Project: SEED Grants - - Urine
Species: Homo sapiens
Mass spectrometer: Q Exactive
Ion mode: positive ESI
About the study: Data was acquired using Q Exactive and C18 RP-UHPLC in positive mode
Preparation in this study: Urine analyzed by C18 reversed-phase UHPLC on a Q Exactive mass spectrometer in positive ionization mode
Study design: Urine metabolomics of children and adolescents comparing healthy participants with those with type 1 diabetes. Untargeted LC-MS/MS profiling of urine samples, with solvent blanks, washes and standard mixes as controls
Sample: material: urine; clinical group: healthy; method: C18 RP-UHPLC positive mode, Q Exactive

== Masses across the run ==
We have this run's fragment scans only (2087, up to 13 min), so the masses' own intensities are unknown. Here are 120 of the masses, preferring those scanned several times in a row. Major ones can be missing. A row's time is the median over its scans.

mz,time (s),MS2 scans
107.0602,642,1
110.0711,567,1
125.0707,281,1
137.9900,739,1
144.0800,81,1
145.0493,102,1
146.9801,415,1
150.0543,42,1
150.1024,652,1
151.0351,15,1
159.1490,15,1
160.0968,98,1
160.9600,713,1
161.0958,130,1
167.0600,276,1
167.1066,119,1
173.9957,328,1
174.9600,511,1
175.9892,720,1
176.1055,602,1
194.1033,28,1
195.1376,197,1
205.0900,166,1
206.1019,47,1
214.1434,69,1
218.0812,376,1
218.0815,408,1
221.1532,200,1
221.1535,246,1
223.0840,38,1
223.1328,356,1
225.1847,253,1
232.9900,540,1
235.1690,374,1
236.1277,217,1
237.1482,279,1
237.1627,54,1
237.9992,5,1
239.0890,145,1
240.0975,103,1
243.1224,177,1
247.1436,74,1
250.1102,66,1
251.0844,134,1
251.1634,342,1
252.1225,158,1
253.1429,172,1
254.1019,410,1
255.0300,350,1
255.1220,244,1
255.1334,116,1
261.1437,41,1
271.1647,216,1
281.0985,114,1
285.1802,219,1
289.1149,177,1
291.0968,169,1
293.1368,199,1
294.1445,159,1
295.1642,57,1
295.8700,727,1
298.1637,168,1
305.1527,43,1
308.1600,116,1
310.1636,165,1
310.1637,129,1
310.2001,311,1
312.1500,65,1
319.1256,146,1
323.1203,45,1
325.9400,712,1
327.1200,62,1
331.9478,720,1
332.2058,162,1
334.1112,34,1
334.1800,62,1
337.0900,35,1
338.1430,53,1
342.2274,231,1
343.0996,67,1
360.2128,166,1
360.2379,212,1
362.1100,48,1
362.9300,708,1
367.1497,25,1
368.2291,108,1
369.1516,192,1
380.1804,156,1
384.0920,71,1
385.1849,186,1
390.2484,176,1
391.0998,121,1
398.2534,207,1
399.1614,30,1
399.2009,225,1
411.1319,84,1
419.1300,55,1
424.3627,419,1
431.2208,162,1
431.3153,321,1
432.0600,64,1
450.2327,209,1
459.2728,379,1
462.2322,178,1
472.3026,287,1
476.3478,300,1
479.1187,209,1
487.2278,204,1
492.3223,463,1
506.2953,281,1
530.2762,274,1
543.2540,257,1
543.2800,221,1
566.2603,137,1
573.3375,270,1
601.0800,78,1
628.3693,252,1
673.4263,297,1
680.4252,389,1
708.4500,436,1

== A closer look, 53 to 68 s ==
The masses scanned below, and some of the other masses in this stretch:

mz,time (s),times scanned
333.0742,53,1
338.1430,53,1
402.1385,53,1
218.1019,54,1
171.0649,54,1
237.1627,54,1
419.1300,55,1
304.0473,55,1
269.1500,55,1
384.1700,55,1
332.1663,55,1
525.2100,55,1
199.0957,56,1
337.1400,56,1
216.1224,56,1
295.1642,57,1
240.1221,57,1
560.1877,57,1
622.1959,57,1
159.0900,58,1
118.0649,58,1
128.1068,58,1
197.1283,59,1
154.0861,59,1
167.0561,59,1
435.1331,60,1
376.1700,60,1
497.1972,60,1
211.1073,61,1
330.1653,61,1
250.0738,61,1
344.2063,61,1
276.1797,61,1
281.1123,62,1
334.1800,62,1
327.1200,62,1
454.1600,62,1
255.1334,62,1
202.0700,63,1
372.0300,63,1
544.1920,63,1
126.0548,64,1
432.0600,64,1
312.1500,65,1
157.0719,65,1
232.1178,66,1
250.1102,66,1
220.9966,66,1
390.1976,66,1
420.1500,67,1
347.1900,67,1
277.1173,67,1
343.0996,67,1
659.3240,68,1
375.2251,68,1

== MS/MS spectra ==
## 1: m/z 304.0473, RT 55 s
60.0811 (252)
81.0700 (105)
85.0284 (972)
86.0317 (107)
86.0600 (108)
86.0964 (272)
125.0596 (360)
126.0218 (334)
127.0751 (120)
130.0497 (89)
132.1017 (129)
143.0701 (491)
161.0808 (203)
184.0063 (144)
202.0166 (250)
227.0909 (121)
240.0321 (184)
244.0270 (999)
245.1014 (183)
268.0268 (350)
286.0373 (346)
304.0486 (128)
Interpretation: Ion C11H14NO7S+, likely [M+H]+ of C11H13NO7S; structure open.
Peak formulas, by exact mass: m/z 60.0811 C3H10N+; m/z 81.0700 C6H9+; m/z 85.0284 C4H5O2+; m/z 86.0600 C4H8NO+; m/z 125.0596 C7H9O2+ loss of C4H5NO5S; m/z 126.0218 C2H8NO3S+ loss of C9H6O4; m/z 127.0751 C7H11O2+ loss of C4H3NO5S; m/z 130.0497 C5H8NO3+ loss of C6H6O4S; m/z 143.0701 C7H11O3+ loss of C4H3NO4S; m/z 184.0063 C7H6NO3S+ loss of C4H8O4; m/z 202.0166 C7H8NO4S+ loss of C4H6O3; m/z 240.0321 C10H10NO4S+ loss of CH2O2 + H2O; m/z 244.0270 C9H10NO5S+ loss of C2H4O2; m/z 268.0268 C11H10NO5S+ loss of 2 H2O; m/z 286.0373 C11H12NO6S+ loss of H2O; m/z 304.0486 precursor

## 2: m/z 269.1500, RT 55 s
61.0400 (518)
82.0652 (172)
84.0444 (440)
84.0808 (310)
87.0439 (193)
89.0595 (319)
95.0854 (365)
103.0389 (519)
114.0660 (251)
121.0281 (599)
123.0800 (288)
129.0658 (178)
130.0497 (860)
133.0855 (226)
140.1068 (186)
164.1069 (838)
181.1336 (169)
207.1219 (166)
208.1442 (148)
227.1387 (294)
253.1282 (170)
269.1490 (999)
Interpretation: Ion C13H21N2O4+, likely [M+H]+ of C13H20N2O4; structure open. Class: Carboxylic acids and derivatives.
Peak formulas, by exact mass: m/z 82.0652 C5H8N+ loss of C8H13NO4; m/z 84.0444 C4H6NO+ loss of C9H15NO3; m/z 84.0808 C5H10N+ loss of C8H11NO4; m/z 87.0439 C4H7O2+ loss of C9H14N2O2; m/z 89.0595 C4H9O2+ loss of C9H12N2O2; m/z 95.0854 C7H11+ loss of C6H10N2O4; m/z 103.0389 C4H7O3+ loss of C9H14N2O; m/z 121.0281 C7H5O2+ loss of C6H16N2O2; m/z 123.0800 C8H11O+ loss of C5H10N2O3; m/z 129.0658 C5H9N2O2+ loss of C8H12O2; m/z 130.0497 C5H8NO3+ loss of C8H13NO; m/z 133.0855 C6H13O3+ loss of C7H8N2O; m/z 140.1068 C8H14NO+ loss of C5H7NO3; m/z 164.1069 C10H14NO+ loss of C3H7NO3; m/z 181.1336 C10H17N2O+ loss of C3H4O3; m/z 227.1387 C11H19N2O3+ loss of C2H2O; m/z 269.1490 precursor

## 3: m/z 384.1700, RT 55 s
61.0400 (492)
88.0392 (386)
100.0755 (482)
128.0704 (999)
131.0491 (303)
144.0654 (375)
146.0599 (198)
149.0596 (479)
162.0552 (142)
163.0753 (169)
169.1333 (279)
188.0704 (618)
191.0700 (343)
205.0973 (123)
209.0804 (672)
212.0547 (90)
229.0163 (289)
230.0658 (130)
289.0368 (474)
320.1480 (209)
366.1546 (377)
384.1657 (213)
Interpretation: Fragments with one fitting formula: 169.1333 C9H17N2O+, 144.0654 C6H10NO3+, 128.0704 C6H10NO2+, 100.0755 C5H10NO+, 88.0392 C3H6NO2+.

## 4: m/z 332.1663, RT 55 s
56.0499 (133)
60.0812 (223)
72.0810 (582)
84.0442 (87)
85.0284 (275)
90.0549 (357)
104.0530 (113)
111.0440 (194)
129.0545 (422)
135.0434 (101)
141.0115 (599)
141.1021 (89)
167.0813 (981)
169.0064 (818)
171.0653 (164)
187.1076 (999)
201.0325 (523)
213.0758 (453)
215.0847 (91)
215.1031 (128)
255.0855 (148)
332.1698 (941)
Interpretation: Fragments with one fitting formula: 129.0545 C6H9O3+, 111.0440 C6H7O2+, 90.0549 C3H8NO2+, 85.0284 C4H5O2+, 84.0442 C4H6NO+, 72.0810 C4H10N+, 60.0812 C3H10N+, 56.0499 C3H6N+. Often a marker: 85.0284 (the acylcarnitine marker); isomers are possible.

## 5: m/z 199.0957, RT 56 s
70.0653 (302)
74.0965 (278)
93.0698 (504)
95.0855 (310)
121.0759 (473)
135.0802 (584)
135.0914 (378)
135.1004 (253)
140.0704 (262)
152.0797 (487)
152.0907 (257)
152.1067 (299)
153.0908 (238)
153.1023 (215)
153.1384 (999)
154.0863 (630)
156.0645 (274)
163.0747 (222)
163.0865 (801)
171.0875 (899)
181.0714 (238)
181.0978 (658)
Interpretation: Mass differences fit 2 H2O to 163.0747, CH2O2 to 153.0908, CH2O2 + H2O to 135.0802. Fragments with one fitting formula: 154.0863 C8H12NO2+, 153.1023 C8H13N2O+, 140.0704 C7H10NO2+, 135.0914 C8H11N2+, 135.0802 C9H11O+, 121.0759 C7H9N2+, 95.0855 C7H11+, 93.0698 C7H9+, 70.0653 C4H8N+. Often a marker: 70.0653 (proline immonium); isomers are possible.

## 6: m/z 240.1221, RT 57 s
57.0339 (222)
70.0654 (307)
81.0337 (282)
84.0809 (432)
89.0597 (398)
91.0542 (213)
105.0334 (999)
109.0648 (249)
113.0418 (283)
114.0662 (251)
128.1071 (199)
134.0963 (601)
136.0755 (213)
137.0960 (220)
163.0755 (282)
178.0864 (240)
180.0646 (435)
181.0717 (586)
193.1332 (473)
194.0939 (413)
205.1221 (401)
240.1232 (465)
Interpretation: Ion C12H18NO4+, likely [M+H]+ of C12H17NO4; structure open. This scan alone may not settle the call.
Peak formulas, by exact mass: m/z 57.0339 C3H5O+ loss of C9H13NO3; m/z 70.0654 C4H8N+ loss of C8H10O4; m/z 81.0337 C5H5O+ loss of C7H13NO3; m/z 84.0809 C5H10N+ loss of C7H8O4; m/z 89.0597 C4H9O2+ loss of C8H9NO2; m/z 91.0542 C7H7+ loss of C5H11NO4; m/z 105.0334 C7H5O+ loss of C5H13NO3; m/z 109.0648 C7H9O+ loss of C5H9NO3; m/z 128.1071 C7H14NO+ loss of C5H4O3; m/z 134.0963 C9H12N+ loss of C3H6O4; m/z 136.0755 C8H10NO+ loss of C4H8O3; m/z 137.0960 C9H13O+ loss of C3H5NO3; m/z 163.0755 C10H11O2+ loss of C2H7NO2; m/z 178.0864 C10H12NO2+ loss of C2H6O2; m/z 180.0646 C9H10NO3+ loss of C3H8O; m/z 194.0939 C11H14O3+•; m/z 240.1232 precursor

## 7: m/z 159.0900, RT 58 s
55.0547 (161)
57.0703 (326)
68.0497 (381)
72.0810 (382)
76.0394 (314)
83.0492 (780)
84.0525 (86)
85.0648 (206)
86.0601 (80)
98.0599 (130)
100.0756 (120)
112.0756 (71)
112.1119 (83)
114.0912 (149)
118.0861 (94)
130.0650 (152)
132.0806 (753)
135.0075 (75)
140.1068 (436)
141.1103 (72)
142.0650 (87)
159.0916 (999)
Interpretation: Ion C10H11N2+, likely [M+H]+ of C10H10N2; structure open.

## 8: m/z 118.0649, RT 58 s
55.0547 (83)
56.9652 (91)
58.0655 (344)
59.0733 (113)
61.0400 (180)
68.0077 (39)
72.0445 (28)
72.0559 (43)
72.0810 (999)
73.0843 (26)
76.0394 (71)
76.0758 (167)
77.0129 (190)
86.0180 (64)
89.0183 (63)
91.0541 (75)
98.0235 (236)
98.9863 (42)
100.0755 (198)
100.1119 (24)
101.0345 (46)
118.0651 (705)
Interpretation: Best ion formula, uncertain: C8H8N+.

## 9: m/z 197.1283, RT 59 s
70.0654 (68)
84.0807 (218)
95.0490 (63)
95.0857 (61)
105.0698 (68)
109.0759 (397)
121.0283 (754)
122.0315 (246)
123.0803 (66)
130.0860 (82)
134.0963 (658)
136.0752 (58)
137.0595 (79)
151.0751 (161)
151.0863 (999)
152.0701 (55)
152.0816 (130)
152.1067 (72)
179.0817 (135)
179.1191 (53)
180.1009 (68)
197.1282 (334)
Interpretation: Best ion formula, uncertain: C10H17N2O2+.
Peak formulas, by exact mass: m/z 70.0654 C4H8N+ loss of C6H9NO2; m/z 84.0807 C5H10N+ loss of C5H7NO2; m/z 95.0490 C6H7O+ loss of C4H10N2O; m/z 95.0857 C7H11+ loss of C3H6N2O2; m/z 105.0698 C8H9+ loss of C2H8N2O2; m/z 109.0759 C6H9N2+ loss of C4H8O2; m/z 123.0803 C8H11O+ loss of C2H6N2O; m/z 130.0860 C6H12NO2+ loss of C4H5N; m/z 134.0963 C9H12N+ loss of CH5NO2; m/z 136.0752 C8H10NO+ loss of C2H7NO; m/z 137.0595 C8H9O2+ loss of C2H8N2; m/z 151.0751 C9H11O2+ loss of CH6N2; m/z 151.0863 C8H11N2O+ loss of C2H6O; m/z 152.0701 C8H10NO2+ loss of C2H7N; m/z 152.1067 C9H14NO+ loss of CH3NO; m/z 180.1009 C10H14NO2+ loss of NH3; m/z 197.1282 precursor

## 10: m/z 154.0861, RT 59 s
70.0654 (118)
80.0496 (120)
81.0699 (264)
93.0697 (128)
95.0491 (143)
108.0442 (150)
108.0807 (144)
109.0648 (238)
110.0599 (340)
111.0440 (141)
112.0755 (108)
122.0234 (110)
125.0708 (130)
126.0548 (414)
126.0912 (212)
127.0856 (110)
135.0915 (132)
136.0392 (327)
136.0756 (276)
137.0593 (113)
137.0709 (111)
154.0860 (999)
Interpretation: Best ion formula, uncertain: C8H12NO2+.
Peak formulas, by exact mass: m/z 70.0654 C4H8N+ loss of C4H4O2; m/z 80.0496 C5H6N+ loss of C3H6O2; m/z 81.0699 C6H9+ loss of C2H3NO2; m/z 93.0697 C7H9+ loss of CH3NO2; m/z 95.0491 C6H7O+ loss of C2H5NO; m/z 108.0442 C6H6NO+ loss of C2H6O; m/z 108.0807 C7H10N+ loss of CH2O2; m/z 109.0648 C7H9O+ loss of CH3NO; m/z 110.0599 C6H8NO+ loss of C2H4O; m/z 111.0440 C6H7O2+ loss of C2H5N; m/z 112.0755 C6H10NO+ loss of C2H2O; m/z 126.0548 C6H8NO2+ loss of C2H4; m/z 126.0912 C7H12NO+ loss of CO; m/z 136.0756 C8H10NO+ loss of H2O; m/z 137.0593 C8H9O2+ loss of NH3; m/z 154.0860 precursor

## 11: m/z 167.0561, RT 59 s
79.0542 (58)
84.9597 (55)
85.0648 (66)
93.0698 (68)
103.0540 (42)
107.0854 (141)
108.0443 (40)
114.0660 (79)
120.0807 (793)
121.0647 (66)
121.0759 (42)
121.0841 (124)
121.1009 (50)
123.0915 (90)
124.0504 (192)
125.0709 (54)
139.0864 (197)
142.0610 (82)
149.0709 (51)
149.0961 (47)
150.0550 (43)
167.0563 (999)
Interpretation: Ion C6H7N4O2+, likely [M+H]+ of C6H6N4O2; structure open.

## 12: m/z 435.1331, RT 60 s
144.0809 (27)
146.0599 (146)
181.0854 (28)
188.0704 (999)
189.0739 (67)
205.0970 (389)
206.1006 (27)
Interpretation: Ranked ion formulas (unconfirmed): C19H23N4O6S+ 0.25.

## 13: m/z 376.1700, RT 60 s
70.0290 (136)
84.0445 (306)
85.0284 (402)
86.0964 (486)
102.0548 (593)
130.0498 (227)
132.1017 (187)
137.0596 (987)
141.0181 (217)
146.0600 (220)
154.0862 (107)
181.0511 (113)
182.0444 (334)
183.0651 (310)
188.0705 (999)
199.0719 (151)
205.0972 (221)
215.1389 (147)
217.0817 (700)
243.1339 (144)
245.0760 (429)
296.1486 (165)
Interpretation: [M+H]+ of C15H25N3O8; a weak lead is Leu-Asp-Glu, CC(C)CC(N)C(=O)NC(CC(=O)O)C(=O)NC(CCC(=O)O)C(=O)O or something close to it. Class: Polypeptides.
Peak formulas, by exact mass: m/z 70.0290 C3H4NO+; m/z 84.0445 C4H6NO+; m/z 85.0284 C4H5O2+; m/z 86.0964 C5H12N+; m/z 102.0548 C4H8NO2+; m/z 130.0498 C5H8NO3+; m/z 132.1017 C6H14NO2+; m/z 137.0596 C8H9O2+; m/z 141.0181 C6H5O4+; m/z 146.0600 C9H8NO+; m/z 154.0862 C8H12NO2+; m/z 181.0511 C12H7NO+•; m/z 182.0444 C8H8NO4+ loss of C7H18N2O4; m/z 183.0651 C9H11O4+ loss of C6H15N3O4; m/z 188.0705 C11H10NO2+; m/z 199.0719 C8H11N2O4+ loss of C7H15NO4; m/z 205.0972 C11H13N2O2+; m/z 215.1389 C10H19N2O3+ loss of C5H7NO5; m/z 217.0817 C8H13N2O5+ loss of C7H13NO3; m/z 243.1339 C11H19N2O4+ loss of C4H7NO4; m/z 245.0760 C9H13N2O6+ loss of C6H13NO2

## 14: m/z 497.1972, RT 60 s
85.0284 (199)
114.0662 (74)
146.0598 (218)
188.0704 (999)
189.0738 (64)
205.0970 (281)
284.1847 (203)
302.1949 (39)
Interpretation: Fragments with one fitting formula: 114.0662 C4H8N3O+, 85.0284 C4H5O2+.

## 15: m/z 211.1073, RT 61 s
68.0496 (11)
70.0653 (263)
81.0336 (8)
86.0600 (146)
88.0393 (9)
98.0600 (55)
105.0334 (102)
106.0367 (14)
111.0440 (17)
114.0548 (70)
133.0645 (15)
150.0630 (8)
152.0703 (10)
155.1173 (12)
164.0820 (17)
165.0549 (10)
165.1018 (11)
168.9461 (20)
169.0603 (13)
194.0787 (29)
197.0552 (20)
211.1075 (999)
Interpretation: [M+H]+ of C10H14N2O3; a weak lead is Cyclic-Pro-hyp, O=C1C2CC(O)CN2C(=O)C2CCCN12 or something close to it. Class: Carboxylic acids and derivatives.
Peak formulas, by exact mass: m/z 68.0496 C4H6N+ loss of C6H9NO3; m/z 70.0653 C4H8N+ loss of C6H7NO3; m/z 86.0600 C4H8NO+ loss of C6H7NO2; m/z 98.0600 C5H8NO+ loss of C5H7NO2; m/z 105.0334 C7H5O+ loss of C3H10N2O2; m/z 111.0440 C6H7O2+ loss of C4H8N2O; m/z 114.0548 C5H8NO2+ loss of C5H7NO; m/z 133.0645 C9H9O+ loss of CH6N2O2; m/z 155.1173 C8H15N2O+ loss of C2O2; m/z 165.1018 C9H13N2O+ loss of CH2O2; m/z 169.0603 C7H9N2O3+ loss of C3H6; m/z 211.1075 precursor

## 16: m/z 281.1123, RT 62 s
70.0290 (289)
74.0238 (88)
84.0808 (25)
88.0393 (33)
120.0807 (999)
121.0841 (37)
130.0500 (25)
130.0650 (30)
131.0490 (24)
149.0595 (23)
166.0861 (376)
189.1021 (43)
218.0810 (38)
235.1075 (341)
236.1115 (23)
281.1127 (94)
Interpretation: Tentatively beta-aspartyl-phenylalanine, NC(CC(=O)NC(Cc1ccccc1)C(=O)O)C(=O)O (C13H16N2O5, [M+H]+).
Candidates for C13H16N2O5 [M+H]+, with the chance of each: beta-aspartyl-phenylalanine, NC(CC(=O)NC(Cc1ccccc1)C(=O)O)C(=O)O (0.62); Asp-Phe, NC(CC(=O)O)C(=O)NC(Cc1ccccc1)C(=O)O (0.05); something else (0.33)
Peak formulas, by exact mass: m/z 70.0290 C3H4NO+; m/z 74.0238 C2H4NO2+; m/z 120.0807 C8H10N+ loss of C5H7NO5; m/z 166.0861 C9H12NO2+ loss of C4H5NO3; m/z 189.1021 C11H13N2O+ loss of C2H4O4; m/z 235.1075 C12H15N2O3+ loss of CH2O2; m/z 281.1127 precursor

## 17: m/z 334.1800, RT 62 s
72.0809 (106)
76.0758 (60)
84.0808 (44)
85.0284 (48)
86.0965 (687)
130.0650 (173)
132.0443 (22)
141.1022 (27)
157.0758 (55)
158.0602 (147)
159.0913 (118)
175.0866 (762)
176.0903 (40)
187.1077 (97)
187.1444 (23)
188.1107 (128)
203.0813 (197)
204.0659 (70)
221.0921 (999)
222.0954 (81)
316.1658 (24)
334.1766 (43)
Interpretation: Fragments with one fitting formula: 159.0913 C10H11N2+, 157.0758 C10H9N2+, 130.0650 C9H8N+, 86.0965 C5H12N+, 76.0758 C3H10NO+, 72.0809 C4H10N+. Often a marker: 130.0650 (indole methylene), 86.0965 (leucine or isoleucine immonium); isomers are possible. Ranked ion formulas (unconfirmed): C14H28N3O4S+ 0.21. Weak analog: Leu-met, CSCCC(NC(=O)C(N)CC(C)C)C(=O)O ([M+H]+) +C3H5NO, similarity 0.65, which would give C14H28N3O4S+.

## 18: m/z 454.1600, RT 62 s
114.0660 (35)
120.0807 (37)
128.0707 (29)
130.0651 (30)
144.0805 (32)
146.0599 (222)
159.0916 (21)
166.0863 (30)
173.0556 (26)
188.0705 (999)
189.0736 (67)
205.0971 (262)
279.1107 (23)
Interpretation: Ranked ion formulas (unconfirmed): C23H24N3O7+ 0.72. Top candidate: [M+H]+ of C23H23N3O7. If C23H24N3O7+: fragments: 205.0971 C11H13N2O2+, 188.0705 C11H10NO2+, 146.0599 C9H8NO+.

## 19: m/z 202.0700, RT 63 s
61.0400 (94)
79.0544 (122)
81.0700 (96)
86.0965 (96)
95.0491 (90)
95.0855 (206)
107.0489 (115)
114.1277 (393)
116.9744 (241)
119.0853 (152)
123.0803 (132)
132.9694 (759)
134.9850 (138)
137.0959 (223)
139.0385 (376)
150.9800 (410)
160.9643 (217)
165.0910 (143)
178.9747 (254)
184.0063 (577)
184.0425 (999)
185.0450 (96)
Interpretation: Fragments with one fitting formula: 123.0803 C8H11O+, 95.0491 C6H7O+.

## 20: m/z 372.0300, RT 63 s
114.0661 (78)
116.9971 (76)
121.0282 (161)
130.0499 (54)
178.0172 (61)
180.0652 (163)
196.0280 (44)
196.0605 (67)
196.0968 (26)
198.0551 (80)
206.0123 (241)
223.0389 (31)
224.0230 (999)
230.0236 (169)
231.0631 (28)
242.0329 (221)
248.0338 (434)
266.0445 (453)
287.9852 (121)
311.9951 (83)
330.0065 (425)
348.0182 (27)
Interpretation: Fragments with one fitting formula: 130.0499 C5H8NO3+, 114.0661 C4H8N3O+.

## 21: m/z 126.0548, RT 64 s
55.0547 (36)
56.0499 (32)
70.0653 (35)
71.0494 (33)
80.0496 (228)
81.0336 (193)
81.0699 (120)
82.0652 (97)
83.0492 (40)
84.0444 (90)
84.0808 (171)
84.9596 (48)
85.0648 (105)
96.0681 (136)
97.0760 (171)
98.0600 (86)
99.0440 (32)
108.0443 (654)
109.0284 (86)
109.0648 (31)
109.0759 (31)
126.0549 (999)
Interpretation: Ion C6H8NO2+, likely [M+H]+ of C6H7NO2; structure open.
Peak formulas, by exact mass: m/z 55.0547 C4H7+ loss of C2HNO2; m/z 56.0499 C3H6N+ loss of C3H2O2; m/z 70.0653 C4H8N+ loss of C2O2; m/z 71.0494 C4H7O+ loss of C2HNO; m/z 80.0496 C5H6N+ loss of CH2O2; m/z 81.0336 C5H5O+ loss of CH3NO; m/z 82.0652 C5H8N+ loss of CO2; m/z 83.0492 C5H7O+ loss of HNCO; m/z 84.0444 C4H6NO+ loss of C2H2O; m/z 98.0600 C5H8NO+ loss of CO; m/z 99.0440 C5H7O2+ loss of HCN; m/z 108.0443 C6H6NO+ loss of H2O; m/z 109.0284 C6H5O2+ loss of NH3; m/z 126.0549 precursor

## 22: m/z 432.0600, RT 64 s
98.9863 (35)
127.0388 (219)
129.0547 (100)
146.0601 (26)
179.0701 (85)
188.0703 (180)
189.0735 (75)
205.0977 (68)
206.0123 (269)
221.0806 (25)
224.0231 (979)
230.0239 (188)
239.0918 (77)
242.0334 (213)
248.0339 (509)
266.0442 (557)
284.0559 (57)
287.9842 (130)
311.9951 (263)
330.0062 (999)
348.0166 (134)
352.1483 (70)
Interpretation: Fragments with one fitting formula: 129.0547 C6H9O3+, 127.0388 C6H7O3+.

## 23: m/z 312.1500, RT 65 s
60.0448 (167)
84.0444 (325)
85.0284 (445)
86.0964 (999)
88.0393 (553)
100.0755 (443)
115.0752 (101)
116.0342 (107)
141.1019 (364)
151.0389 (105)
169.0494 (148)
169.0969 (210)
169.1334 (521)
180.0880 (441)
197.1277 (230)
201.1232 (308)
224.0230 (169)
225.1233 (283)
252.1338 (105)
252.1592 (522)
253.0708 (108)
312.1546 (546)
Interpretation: Fragments with one fitting formula: 169.1334 C9H17N2O+, 169.0969 C8H13N2O2+, 141.1019 C7H13N2O+, 100.0755 C5H10NO+, 88.0393 C3H6NO2+, 86.0964 C5H12N+, 85.0284 C4H5O2+, 84.0444 C4H6NO+, 60.0448 C2H6NO+. Often a marker: 86.0964 (leucine or isoleucine immonium), 84.0444 (glutamate or glutamine fragment); isomers are possible.

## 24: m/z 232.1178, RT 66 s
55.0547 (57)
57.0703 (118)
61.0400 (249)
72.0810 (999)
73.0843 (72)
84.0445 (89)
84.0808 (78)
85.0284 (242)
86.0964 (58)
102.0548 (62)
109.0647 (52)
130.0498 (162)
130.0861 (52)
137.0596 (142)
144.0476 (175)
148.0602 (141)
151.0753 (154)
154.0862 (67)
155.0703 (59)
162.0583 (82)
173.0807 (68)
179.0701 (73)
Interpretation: Best ion formula, uncertain: C10H18NO5+.
Peak formulas, by exact mass: m/z 55.0547 C4H7+ loss of C6H11NO5; m/z 57.0703 C4H9+ loss of C6H9NO5; m/z 72.0810 C4H10N+ loss of C6H8O5; m/z 84.0445 C4H6NO+ loss of C6H12O4; m/z 84.0808 C5H10N+ loss of C5H8O5; m/z 85.0284 C4H5O2+ loss of C6H13NO3; m/z 86.0964 C5H12N+ loss of C5H6O5; m/z 102.0548 C4H8NO2+ loss of C6H10O3; m/z 109.0647 C7H9O+ loss of C3H9NO4; m/z 130.0498 C5H8NO3+ loss of C5H10O2; m/z 130.0861 C6H12NO2+ loss of C4H6O3; m/z 137.0596 C8H9O2+; m/z 148.0602 C5H10NO4+ loss of C5H8O; m/z 151.0753 C9H11O2+; m/z 154.0862 C8H12NO2+ loss of C2H6O3; m/z 155.0703 C8H11O3+ loss of C2H7NO2; m/z 173.0807 C8H13O4+ loss of C2H5NO; m/z 179.0701 C10H11O3+ loss of 2 H2O + NH3

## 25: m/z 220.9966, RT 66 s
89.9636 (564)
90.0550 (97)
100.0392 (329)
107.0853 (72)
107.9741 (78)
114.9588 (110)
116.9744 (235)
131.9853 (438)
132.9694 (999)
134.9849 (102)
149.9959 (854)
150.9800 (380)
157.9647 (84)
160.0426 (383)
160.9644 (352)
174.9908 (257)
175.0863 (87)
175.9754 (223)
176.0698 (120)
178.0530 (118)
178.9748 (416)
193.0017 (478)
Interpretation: Likely inorganic or metal-containing ion.

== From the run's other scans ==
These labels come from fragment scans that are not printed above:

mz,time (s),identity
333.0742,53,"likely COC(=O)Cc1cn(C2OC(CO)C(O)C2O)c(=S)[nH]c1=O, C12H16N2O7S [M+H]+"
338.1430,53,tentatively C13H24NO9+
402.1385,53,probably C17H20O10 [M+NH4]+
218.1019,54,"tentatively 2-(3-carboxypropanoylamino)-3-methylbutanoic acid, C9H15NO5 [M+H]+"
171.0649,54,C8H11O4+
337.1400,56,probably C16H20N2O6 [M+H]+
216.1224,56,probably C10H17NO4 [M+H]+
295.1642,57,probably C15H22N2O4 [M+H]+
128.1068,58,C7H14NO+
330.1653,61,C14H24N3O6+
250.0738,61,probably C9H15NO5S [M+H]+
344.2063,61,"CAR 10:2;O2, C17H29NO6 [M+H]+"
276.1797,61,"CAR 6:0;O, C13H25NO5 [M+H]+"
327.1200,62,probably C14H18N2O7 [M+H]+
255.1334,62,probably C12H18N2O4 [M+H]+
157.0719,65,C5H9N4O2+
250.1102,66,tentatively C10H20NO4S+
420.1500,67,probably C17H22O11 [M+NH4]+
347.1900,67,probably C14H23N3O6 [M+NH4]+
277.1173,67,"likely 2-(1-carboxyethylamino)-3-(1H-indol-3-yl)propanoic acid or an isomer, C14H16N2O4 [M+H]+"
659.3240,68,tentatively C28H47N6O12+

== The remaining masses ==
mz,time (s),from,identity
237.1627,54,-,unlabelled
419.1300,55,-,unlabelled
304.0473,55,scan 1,probably C11H13NO7S [M+H]+
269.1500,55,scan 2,probably C13H20N2O4 [M+H]+
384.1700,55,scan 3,unlabelled
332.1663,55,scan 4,unlabelled
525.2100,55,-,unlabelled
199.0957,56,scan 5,unlabelled
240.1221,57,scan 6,probably C12H17NO4 [M+H]+
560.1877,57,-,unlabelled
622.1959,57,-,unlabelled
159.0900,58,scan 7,probably C10H10N2 [M+H]+
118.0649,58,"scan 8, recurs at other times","tentatively C8H8N+ (perhaps background, or a peak's tail)"
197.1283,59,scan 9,tentatively C10H17N2O2+
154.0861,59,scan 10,tentatively C8H12NO2+
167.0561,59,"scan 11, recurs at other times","probably C6H6N4O2 [M+H]+ (perhaps background, or a peak's tail)"
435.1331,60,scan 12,unlabelled
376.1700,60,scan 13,"tentatively Leu-Asp-Glu or an isomer, C15H25N3O8 [M+H]+"
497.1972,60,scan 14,unlabelled
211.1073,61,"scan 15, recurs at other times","tentatively Cyclic-Pro-hyp or an isomer, C10H14N2O3 [M+H]+ (perhaps background, or a peak's tail)"
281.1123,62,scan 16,"tentatively beta-aspartyl-phenylalanine, C13H16N2O5 [M+H]+"
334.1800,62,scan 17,unlabelled
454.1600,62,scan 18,unlabelled
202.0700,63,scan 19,unlabelled
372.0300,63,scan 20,unlabelled
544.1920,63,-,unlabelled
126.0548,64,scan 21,probably C6H7NO2 [M+H]+
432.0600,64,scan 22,unlabelled
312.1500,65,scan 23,unlabelled
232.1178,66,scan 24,tentatively C10H18NO5+
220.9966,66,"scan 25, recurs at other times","probably an inorganic or metal-containing ion (perhaps background, or a peak's tail)"
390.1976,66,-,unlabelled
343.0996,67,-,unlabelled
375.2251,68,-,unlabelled